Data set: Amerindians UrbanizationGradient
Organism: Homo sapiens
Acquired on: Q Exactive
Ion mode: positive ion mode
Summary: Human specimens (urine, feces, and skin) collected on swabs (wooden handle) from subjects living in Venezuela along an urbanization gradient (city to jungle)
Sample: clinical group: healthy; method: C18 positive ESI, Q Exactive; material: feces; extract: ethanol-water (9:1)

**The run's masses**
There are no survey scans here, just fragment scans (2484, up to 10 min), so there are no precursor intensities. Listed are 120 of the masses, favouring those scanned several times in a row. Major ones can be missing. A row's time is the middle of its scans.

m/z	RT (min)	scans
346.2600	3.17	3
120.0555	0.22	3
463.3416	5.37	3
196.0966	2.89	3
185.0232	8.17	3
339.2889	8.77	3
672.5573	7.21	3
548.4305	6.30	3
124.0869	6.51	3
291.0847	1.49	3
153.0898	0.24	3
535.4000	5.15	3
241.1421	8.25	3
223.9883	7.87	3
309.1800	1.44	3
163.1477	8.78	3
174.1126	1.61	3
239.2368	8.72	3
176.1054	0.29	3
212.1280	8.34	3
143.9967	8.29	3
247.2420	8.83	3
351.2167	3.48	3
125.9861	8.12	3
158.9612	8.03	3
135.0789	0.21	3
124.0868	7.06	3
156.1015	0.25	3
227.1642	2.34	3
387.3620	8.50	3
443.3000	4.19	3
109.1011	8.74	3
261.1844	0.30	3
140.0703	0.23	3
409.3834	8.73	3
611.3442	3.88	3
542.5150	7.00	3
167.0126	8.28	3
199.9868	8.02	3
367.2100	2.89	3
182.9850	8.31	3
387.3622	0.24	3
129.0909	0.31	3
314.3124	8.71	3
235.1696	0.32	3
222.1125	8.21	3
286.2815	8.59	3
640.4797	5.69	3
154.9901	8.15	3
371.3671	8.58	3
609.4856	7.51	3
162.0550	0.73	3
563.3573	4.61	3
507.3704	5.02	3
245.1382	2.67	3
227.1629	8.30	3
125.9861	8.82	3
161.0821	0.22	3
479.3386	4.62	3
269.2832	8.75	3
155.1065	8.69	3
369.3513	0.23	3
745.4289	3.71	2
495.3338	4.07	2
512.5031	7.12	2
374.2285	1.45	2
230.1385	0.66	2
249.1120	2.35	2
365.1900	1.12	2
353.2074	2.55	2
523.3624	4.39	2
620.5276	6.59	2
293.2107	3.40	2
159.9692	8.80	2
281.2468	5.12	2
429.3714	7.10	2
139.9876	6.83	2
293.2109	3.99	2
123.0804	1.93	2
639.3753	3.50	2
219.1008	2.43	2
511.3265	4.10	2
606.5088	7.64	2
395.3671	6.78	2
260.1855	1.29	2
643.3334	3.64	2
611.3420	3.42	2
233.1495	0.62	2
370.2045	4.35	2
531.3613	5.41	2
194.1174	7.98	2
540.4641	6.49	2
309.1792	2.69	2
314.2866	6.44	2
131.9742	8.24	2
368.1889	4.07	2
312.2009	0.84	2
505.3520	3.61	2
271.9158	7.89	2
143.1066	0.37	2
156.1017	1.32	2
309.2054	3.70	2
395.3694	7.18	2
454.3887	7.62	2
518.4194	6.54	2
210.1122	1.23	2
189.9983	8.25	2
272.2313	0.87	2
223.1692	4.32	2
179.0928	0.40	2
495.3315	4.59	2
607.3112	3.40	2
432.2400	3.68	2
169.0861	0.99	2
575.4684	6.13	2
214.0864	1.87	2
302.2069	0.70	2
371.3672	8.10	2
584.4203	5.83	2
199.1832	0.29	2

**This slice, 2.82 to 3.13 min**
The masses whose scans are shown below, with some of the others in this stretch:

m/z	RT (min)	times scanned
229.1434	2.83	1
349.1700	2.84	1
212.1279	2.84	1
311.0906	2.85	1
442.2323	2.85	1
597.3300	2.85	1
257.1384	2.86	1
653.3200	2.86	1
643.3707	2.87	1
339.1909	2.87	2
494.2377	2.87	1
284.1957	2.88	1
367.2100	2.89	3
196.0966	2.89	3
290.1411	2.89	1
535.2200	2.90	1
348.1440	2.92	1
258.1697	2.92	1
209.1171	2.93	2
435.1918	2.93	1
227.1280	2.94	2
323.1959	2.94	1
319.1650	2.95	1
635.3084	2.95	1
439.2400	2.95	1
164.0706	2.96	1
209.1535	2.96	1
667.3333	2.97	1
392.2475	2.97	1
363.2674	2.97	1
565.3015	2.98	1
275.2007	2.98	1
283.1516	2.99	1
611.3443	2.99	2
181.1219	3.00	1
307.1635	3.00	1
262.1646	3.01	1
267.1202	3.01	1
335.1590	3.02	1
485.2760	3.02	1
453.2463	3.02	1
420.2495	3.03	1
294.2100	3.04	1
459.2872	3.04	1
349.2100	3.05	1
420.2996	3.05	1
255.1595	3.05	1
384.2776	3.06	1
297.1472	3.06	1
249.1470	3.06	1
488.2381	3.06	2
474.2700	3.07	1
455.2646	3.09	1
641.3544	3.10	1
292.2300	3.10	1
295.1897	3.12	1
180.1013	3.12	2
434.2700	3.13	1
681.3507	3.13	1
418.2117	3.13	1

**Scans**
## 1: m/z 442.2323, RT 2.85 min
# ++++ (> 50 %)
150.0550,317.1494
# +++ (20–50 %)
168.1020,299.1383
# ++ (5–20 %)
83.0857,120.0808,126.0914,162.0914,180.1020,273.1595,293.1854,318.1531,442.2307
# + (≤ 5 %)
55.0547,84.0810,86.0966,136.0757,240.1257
Ion formula C24H32N3O5+; adduct and structure open.
Peak formulas, by exact mass:
  442.2307 C24H32N3O5+ (precursor)
  317.1494 C17H21N2O4+
  299.1383 C17H19N2O3+
  293.1854 C16H25N2O3+
  273.1595 C16H21N2O2+
  180.1020 C10H14NO2+
  168.1020 C9H14NO2+
  162.0914 C10H12NO+
  150.0550 C8H8NO2+
  126.0914 C7H12NO+
  120.0808 C8H10N+
  84.0810 C5H10N+
  83.0857 C6H11+

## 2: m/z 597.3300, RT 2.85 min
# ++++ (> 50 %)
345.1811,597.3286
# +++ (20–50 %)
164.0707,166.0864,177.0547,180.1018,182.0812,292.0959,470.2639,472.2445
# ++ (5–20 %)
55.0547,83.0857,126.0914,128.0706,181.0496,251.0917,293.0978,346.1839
By mass alone: 83.0857 C6H11+, 55.0547 C4H7+.

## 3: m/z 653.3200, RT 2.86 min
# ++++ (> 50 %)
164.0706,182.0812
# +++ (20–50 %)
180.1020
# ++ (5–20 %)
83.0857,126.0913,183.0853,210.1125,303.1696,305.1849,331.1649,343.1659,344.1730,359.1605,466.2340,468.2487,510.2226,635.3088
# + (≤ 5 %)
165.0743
By mass alone: 83.0857 C6H11+. Formula candidates: C39H45N2O7+, score 0.09.

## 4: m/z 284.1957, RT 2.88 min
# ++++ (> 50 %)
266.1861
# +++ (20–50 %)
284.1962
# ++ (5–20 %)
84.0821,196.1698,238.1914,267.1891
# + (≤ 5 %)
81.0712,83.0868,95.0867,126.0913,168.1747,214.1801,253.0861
Ion formula C14H26N3O3+; adduct and structure open.
Peak formulas, by exact mass:
  284.1962 C14H26N3O3+ (precursor)
  266.1861 C14H24N3O2+ (H2O lost)
  238.1914 C13H24N3O+ (CH2O2 lost)
  196.1698 C12H22NO+ (C2H4N2O2 lost)
  84.0821 C5H10N+

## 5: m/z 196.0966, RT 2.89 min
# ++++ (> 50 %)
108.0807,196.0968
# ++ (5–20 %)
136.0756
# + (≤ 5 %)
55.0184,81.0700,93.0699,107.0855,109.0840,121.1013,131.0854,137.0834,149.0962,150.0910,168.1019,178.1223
Ion formula C10H14NO3+; adduct and structure open.
Peak formulas, by exact mass:
  196.0968 C10H14NO3+ (precursor)
  168.1019 C9H14NO2+ (CO lost)
  150.0910 C9H12NO+ (CH2O2 lost)
  136.0756 C8H10NO+ (C2H4O2 lost)
  108.0807 C7H10N+ (C3H4O3 lost)

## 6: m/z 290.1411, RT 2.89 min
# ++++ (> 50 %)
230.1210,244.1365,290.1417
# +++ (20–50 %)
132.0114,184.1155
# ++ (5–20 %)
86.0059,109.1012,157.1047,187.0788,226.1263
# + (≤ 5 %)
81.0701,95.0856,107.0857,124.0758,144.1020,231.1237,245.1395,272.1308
C13H24NO4S+; most likely C13H23NO4S as [M+H]+. No structure assigned.
Peak formulas, by exact mass:
  290.1417 C13H24NO4S+ (precursor)
  244.1365 C12H22NO2S+ (CH2O2 lost)
  230.1210 C11H20NO2S+ (C2H4O2 lost)
  226.1263 C12H20NOS+ (CH2O2 + H2O lost)
  187.0788 C9H15O2S+
  184.1155 C10H18NS+
  157.1047 C9H17S+
  132.0114 C4H6NO2S+
  124.0758 C7H10NO+
  109.1012 C8H13+
  107.0857 C8H11+
  86.0059 C3H4NS+
  81.0701 C6H9+

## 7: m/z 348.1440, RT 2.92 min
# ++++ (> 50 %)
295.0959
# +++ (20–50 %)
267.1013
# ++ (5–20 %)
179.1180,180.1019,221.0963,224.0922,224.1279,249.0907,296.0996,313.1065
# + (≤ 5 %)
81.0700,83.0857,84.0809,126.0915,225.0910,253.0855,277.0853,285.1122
C18H22NO6+; most likely C18H18O6 as [M+NH4]+. No structure assigned.
Peak formulas, by exact mass:
  313.1065 C18H17O5+ (H2O + NH3 lost)
  295.0959 C18H15O4+ (2 H2O + NH3 lost)
  267.1013 C17H15O3+
  249.0907 C17H13O2+
  224.1279 C12H18NO3+
  224.0922 C11H14NO4+
  221.0963 C16H13O+
  180.1019 C10H14NO2+
Candidates for C18H18O6 [M+NH4]+, with the chance of each:
  O=C(O)CCc1ccc(O)c(-c2cc(CCC(=O)O)ccc2O)c1 0.20
  2,2-bis(3-hydroxyphenyl)hexanedioic acid, O=C(O)CCCC(C(=O)O)(c1cccc(O)c1)c1cccc(O)c1 0.05
  other 0.75

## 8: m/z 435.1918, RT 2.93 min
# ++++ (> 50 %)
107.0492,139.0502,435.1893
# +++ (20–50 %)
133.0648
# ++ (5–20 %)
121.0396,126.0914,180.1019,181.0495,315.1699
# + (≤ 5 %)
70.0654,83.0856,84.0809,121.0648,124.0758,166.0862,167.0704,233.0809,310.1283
Formula candidates: C25H27N2O5+, score 0.16.

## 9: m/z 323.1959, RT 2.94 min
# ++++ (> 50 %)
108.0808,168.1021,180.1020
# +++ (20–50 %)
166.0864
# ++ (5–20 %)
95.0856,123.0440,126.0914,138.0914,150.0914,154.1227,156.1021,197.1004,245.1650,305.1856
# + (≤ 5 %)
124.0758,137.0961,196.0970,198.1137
Ion formula probably C17H27N2O4+.
Peak formulas, by exact mass:
  305.1856 C17H25N2O3+ (H2O lost)
  245.1650 C15H21N2O+ (C2H6O3 lost)
  198.1137 C10H16NO3+
  196.0970 C10H14NO3+
  180.1020 C10H14NO2+
  168.1021 C9H14NO2+
  166.0864 C9H12NO2+
  156.1021 C8H14NO2+
  154.1227 C9H16NO+
  150.0914 C9H12NO+
  138.0914 C8H12NO+
  126.0914 C7H12NO+
  124.0758 C7H10NO+
  123.0440 C7H7O2+
  108.0808 C7H10N+
  95.0856 C7H11+

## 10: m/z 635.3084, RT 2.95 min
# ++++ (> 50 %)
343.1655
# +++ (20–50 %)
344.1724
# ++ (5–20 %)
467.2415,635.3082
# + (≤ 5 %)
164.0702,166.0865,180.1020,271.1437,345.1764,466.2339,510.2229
Ion formula probably C34H43N4O8+.
Peak formulas, by exact mass:
  635.3082 C34H43N4O8+ (precursor)
  344.1724 C16H26NO7+
  343.1655 C19H23N2O4+
  180.1020 C10H14NO2+

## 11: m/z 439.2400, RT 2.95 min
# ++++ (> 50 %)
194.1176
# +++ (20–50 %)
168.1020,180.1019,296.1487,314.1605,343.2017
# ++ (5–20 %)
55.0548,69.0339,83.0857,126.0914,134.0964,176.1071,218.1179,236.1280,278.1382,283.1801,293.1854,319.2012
By mass alone: 134.0964 C9H12N+, 83.0857 C6H11+, 55.0548 C4H7+. Formula candidates: C22H35N2O7+, score 0.21.

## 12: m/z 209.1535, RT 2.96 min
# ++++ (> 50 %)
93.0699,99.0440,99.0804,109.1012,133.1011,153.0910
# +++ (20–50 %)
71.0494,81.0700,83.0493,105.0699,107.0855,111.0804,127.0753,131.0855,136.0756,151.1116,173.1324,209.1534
C13H21O2+; most likely C13H20O2 as [M+H]+. No structure assigned.
Peak formulas, by exact mass:
  209.1534 C13H21O2+ (precursor)
  173.1324 C13H17+ (2 H2O lost)
  153.0910 C9H13O2+ (C4H8 lost)
  151.1116 C10H15O+ (C3H6O lost)
  131.0855 C10H11+
  127.0753 C7H11O2+ (C6H10 lost)
  111.0804 C7H11O+ (C6H10O lost)
  109.1012 C8H13+
  107.0855 C8H11+
  105.0699 C8H9+
  99.0804 C6H11O+
  99.0440 C5H7O2+
  93.0699 C7H9+
  83.0493 C5H7O+
  81.0700 C6H9+
  71.0494 C4H7O+

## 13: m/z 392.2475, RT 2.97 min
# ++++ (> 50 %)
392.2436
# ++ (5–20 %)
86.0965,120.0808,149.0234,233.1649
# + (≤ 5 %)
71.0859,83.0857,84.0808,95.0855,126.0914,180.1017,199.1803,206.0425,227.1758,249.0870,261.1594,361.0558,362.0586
By mass alone: 120.0808 C8H10N+, 95.0855 C7H11+, 86.0965 C5H12N+, 84.0808 C5H10N+, 83.0857 C6H11+, 71.0859 C5H11+. Commonly read as 120.0808 (phenylalanine immonium), 86.0965 (leucine or isoleucine immonium), though other structures fit.

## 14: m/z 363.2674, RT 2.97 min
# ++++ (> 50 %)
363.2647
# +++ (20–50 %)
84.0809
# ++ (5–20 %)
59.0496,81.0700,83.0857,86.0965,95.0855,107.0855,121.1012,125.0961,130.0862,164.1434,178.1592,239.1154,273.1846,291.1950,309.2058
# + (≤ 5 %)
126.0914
By mass alone: 107.0855 C8H11+, 95.0855 C7H11+, 86.0965 C5H12N+, 84.0809 C5H10N+, 83.0857 C6H11+, 81.0700 C6H9+, 59.0496 C3H7O+. Commonly read as 86.0965 (leucine or isoleucine immonium), 84.0809 (lysine or pipecolate immonium), though other structures fit.

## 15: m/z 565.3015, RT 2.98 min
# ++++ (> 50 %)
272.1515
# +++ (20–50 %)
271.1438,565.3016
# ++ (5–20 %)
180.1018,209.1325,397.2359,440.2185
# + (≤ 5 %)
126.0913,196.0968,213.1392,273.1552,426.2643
Ion formula probably C31H41N4O6+.
Peak formulas, by exact mass:
  565.3016 C31H41N4O6+ (precursor)
  440.2185 C24H30N3O5+
  272.1515 C16H20N2O2+•
  271.1438 C16H19N2O2+
  209.1325 C16H17+
  180.1018 C10H14NO2+

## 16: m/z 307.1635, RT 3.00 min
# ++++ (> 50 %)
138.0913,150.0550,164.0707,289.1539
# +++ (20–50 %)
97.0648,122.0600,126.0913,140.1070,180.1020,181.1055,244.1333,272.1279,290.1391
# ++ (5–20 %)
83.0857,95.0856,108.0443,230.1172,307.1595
Ion formula C16H23N2O4+; adduct and structure open.
Peak formulas, by exact mass:
  290.1391 C16H20NO4+ (NH3 lost)
  289.1539 C16H21N2O3+ (H2O lost)
  272.1279 C16H18NO3+ (H2O + NH3 lost)
  244.1333 C15H18NO2+ (CH5NO2 lost)
  230.1172 C14H16NO2+ (C2H7NO2 lost)
  180.1020 C10H14NO2+
  164.0707 C9H10NO2+
  150.0550 C8H8NO2+
  140.1070 C8H14NO+
  138.0913 C8H12NO+
  126.0913 C7H12NO+
  122.0600 C7H8NO+
  108.0443 C6H6NO+
  97.0648 C6H9O+
  95.0856 C7H11+
  83.0857 C6H11+

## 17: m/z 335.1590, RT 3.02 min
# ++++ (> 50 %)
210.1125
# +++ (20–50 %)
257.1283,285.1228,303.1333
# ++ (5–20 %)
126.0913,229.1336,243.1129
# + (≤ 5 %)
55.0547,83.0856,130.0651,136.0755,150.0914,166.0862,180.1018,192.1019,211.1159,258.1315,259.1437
C17H23N2O5+; most likely C17H22N2O5 as [M+H]+. No structure assigned.
Peak formulas, by exact mass:
  303.1333 C16H19N2O4+ (CH4O lost)
  285.1228 C16H17N2O3+
  257.1283 C15H17N2O2+ (C2H6O3 lost)
  243.1129 C14H15N2O2+ (C3H8O3 lost)
  229.1336 C14H17N2O+
  210.1125 C11H16NO3+
  130.0651 C9H8N+
  126.0913 C7H12NO+
  83.0856 C6H11+

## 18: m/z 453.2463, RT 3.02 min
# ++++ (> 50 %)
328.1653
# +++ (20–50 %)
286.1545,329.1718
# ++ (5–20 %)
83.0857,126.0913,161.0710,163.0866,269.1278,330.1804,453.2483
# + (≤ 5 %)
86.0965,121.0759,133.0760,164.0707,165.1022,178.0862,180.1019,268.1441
Ion formula C25H33N4O4+; adduct and structure open.
Peak formulas, by exact mass:
  453.2483 C25H33N4O4+ (precursor)
  330.1804 C18H24N3O3+
  329.1718 C18H23N3O3+•
  328.1653 C18H22N3O3+
  286.1545 C16H20N3O2+
  269.1278 C16H17N2O2+
  268.1441 C16H18N3O+
  178.0862 C10H12NO2+
  163.0866 C9H11N2O+
  161.0710 C9H9N2O+
  133.0760 C8H9N2+
  126.0913 C7H12NO+
  86.0965 C5H12N+
  83.0857 C6H11+

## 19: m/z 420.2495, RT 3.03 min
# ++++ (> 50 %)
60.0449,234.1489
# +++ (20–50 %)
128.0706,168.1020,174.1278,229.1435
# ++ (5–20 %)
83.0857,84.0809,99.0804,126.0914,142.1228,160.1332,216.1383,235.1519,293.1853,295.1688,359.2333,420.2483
Ion formula probably C22H34N3O5+. This scan alone may not settle the call.
Peak formulas, by exact mass:
  420.2483 C22H34N3O5+ (precursor)
  359.2333 C21H31N2O3+ (CH3NO2 lost)
  295.1688 C20H23O2+
  293.1853 C16H25N2O3+
  234.1489 C14H20NO2+
  229.1435 C12H21O4+
  216.1383 C14H18NO+
  174.1278 C12H16N+
  168.1020 C9H14NO2+
  160.1332 C8H18NO2+
  142.1228 C8H16NO+
  128.0706 C6H10NO2+
  126.0914 C7H12NO+
  99.0804 C6H11O+
  84.0809 C5H10N+
  83.0857 C6H11+
  60.0449 C2H6NO+

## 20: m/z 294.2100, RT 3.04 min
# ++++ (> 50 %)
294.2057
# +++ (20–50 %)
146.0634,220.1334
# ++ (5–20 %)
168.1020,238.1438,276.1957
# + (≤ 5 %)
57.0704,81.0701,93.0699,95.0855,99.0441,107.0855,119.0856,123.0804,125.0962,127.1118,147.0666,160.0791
By mass alone: 93.0699 C7H9+, 81.0701 C6H9+, 57.0704 C4H9+.

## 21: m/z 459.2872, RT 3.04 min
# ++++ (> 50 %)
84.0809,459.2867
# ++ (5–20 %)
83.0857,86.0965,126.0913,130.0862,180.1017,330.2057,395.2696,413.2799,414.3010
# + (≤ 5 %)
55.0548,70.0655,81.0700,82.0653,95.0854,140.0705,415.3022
Precursor loses CH2O2 to 413.2799. By mass alone: 86.0965 C5H12N+, 84.0809 C5H10N+, 83.0857 C6H11+. Commonly read as 84.0809 (lysine or pipecolate immonium), though other structures fit. Formula candidates: C26H39N2O5+, score 0.40.

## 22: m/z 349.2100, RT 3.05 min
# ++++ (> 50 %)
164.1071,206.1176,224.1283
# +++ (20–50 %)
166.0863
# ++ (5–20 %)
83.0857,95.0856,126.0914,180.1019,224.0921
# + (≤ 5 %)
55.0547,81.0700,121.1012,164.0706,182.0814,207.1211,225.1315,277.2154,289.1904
C19H29N2O4+; most likely C19H28N2O4 as [M+H]+. No structure assigned.
Peak formulas, by exact mass:
  289.1904 C17H25N2O2+ (C2H4O2 lost)
  224.1283 C12H18NO3+
  224.0921 C11H14NO4+
  206.1176 C12H16NO2+
  180.1019 C10H14NO2+
  166.0863 C9H12NO2+
  164.1071 C10H14NO+
  164.0706 C9H10NO2+
  126.0914 C7H12NO+
  95.0856 C7H11+
  83.0857 C6H11+
  55.0547 C4H7+

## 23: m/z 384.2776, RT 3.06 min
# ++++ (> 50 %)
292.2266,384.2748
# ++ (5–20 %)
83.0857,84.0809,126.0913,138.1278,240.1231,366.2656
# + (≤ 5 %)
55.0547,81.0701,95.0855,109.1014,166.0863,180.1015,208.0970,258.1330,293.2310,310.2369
Ion formula probably C21H38NO5+.
Peak formulas, by exact mass:
  384.2748 C21H38NO5+ (precursor)
  366.2656 C21H36NO4+ (H2O lost)
  310.2369 C18H32NO3+ (C3H6O2 lost)
  292.2266 C18H30NO2+ (C3H8O3 lost)
  258.1330 C12H20NO5+
  240.1231 C12H18NO4+
  208.0970 C11H14NO3+
  180.1015 C10H14NO2+
  166.0863 C9H12NO2+
  138.1278 C9H16N+
  126.0913 C7H12NO+
  109.1014 C8H13+
  95.0855 C7H11+
  84.0809 C5H10N+
  83.0857 C6H11+
  81.0701 C6H9+
  55.0547 C4H7+

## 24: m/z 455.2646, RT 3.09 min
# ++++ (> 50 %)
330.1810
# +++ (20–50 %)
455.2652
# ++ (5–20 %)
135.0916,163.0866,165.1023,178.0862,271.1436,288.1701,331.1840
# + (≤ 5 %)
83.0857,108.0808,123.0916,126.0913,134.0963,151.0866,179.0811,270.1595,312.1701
Ion formula C25H35N4O4+; adduct and structure open.
Peak formulas, by exact mass:
  455.2652 C25H35N4O4+ (precursor)
  330.1810 C18H24N3O3+
  288.1701 C16H22N3O2+
  271.1436 C16H19N2O2+
  178.0862 C10H12NO2+
  165.1023 C9H13N2O+
  163.0866 C9H11N2O+
  135.0916 C8H11N2+

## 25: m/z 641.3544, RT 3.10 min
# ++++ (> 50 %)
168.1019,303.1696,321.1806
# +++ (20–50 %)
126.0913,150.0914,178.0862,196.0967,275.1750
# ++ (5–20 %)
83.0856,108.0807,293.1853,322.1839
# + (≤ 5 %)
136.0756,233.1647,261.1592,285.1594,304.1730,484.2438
Ion formula probably C34H49N4O8+. Another ion of the same compound would help confirm this.
Peak formulas, by exact mass:
  484.2438 C26H34N3O6+
  321.1806 C17H25N2O4+
  303.1696 C17H23N2O3+
  293.1853 C16H25N2O3+
  275.1750 C16H23N2O2+
  196.0967 C10H14NO3+
  178.0862 C10H12NO2+
  168.1019 C9H14NO2+
  150.0914 C9H12NO+
  136.0756 C8H10NO+
  126.0913 C7H12NO+
  108.0807 C7H10N+
  83.0856 C6H11+

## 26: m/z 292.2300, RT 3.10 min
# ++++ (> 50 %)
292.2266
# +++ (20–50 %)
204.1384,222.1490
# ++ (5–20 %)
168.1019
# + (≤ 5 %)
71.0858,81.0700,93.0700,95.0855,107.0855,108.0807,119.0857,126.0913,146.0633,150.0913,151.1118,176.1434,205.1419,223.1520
By mass alone: 71.0858 C5H11+.

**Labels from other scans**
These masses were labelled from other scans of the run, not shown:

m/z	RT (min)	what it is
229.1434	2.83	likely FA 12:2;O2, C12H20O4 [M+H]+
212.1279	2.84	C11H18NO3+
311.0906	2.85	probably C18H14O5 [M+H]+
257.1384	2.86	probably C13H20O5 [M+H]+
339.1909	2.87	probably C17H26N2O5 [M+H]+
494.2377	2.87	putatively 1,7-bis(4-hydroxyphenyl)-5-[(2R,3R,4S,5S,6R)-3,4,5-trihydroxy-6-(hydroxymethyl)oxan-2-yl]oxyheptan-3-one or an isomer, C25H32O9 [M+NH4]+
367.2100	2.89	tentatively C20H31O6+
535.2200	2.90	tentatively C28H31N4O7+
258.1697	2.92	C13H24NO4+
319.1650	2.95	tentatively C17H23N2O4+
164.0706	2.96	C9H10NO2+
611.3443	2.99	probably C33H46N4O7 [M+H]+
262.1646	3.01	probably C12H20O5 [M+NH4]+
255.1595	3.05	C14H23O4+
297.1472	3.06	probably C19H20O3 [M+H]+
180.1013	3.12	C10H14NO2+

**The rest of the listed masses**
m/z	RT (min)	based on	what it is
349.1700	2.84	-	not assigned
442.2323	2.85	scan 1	C24H32N3O5+
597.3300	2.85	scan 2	not assigned
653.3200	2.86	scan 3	not assigned
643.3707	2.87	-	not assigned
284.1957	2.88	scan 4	C14H26N3O3+
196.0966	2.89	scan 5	C10H14NO3+
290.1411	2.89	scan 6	probably C13H23NO4S [M+H]+
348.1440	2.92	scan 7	probably C18H18O6 [M+NH4]+
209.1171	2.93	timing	probably [M+H-2H2O]+ of the molecule that gives 262.1646 (C12H20O5)
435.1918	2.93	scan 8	not assigned
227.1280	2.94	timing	probably [M+H-H2O]+ of the molecule that gives 262.1646 (C12H20O5)
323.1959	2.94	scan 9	tentatively C17H27N2O4+
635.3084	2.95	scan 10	tentatively C34H43N4O8+
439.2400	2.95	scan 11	not assigned
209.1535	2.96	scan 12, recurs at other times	probably C13H20O2 [M+H]+ (perhaps background, or a peak's tail)
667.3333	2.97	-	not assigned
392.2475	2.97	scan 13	not assigned
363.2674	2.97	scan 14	not assigned
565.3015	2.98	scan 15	tentatively C31H41N4O6+
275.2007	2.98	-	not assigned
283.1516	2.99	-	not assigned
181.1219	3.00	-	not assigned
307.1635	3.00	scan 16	C16H23N2O4+
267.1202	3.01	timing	probably [M+Na]+ of the molecule that gives 262.1646 (C12H20O5)
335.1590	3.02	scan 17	probably C17H22N2O5 [M+H]+
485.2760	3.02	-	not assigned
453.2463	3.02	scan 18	C25H33N4O4+
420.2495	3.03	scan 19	tentatively C22H34N3O5+
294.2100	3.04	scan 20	not assigned
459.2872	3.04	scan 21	not assigned
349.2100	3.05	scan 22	probably C19H28N2O4 [M+H]+
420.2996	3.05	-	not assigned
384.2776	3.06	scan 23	tentatively C21H38NO5+
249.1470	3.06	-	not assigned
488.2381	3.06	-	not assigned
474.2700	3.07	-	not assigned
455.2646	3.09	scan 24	C25H35N4O4+
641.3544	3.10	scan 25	tentatively C34H49N4O8+
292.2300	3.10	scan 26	not assigned
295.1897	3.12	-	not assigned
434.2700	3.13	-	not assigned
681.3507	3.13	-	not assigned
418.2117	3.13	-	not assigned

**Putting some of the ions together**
- At 3.01 min, 4 masses probably come from one molecule, C12H20O5: 262.1646 [M+NH4]+, 267.1202 [M+Na]+, 227.1280 [M+H-H2O]+ and 209.1171 [M+H-2H2O]+.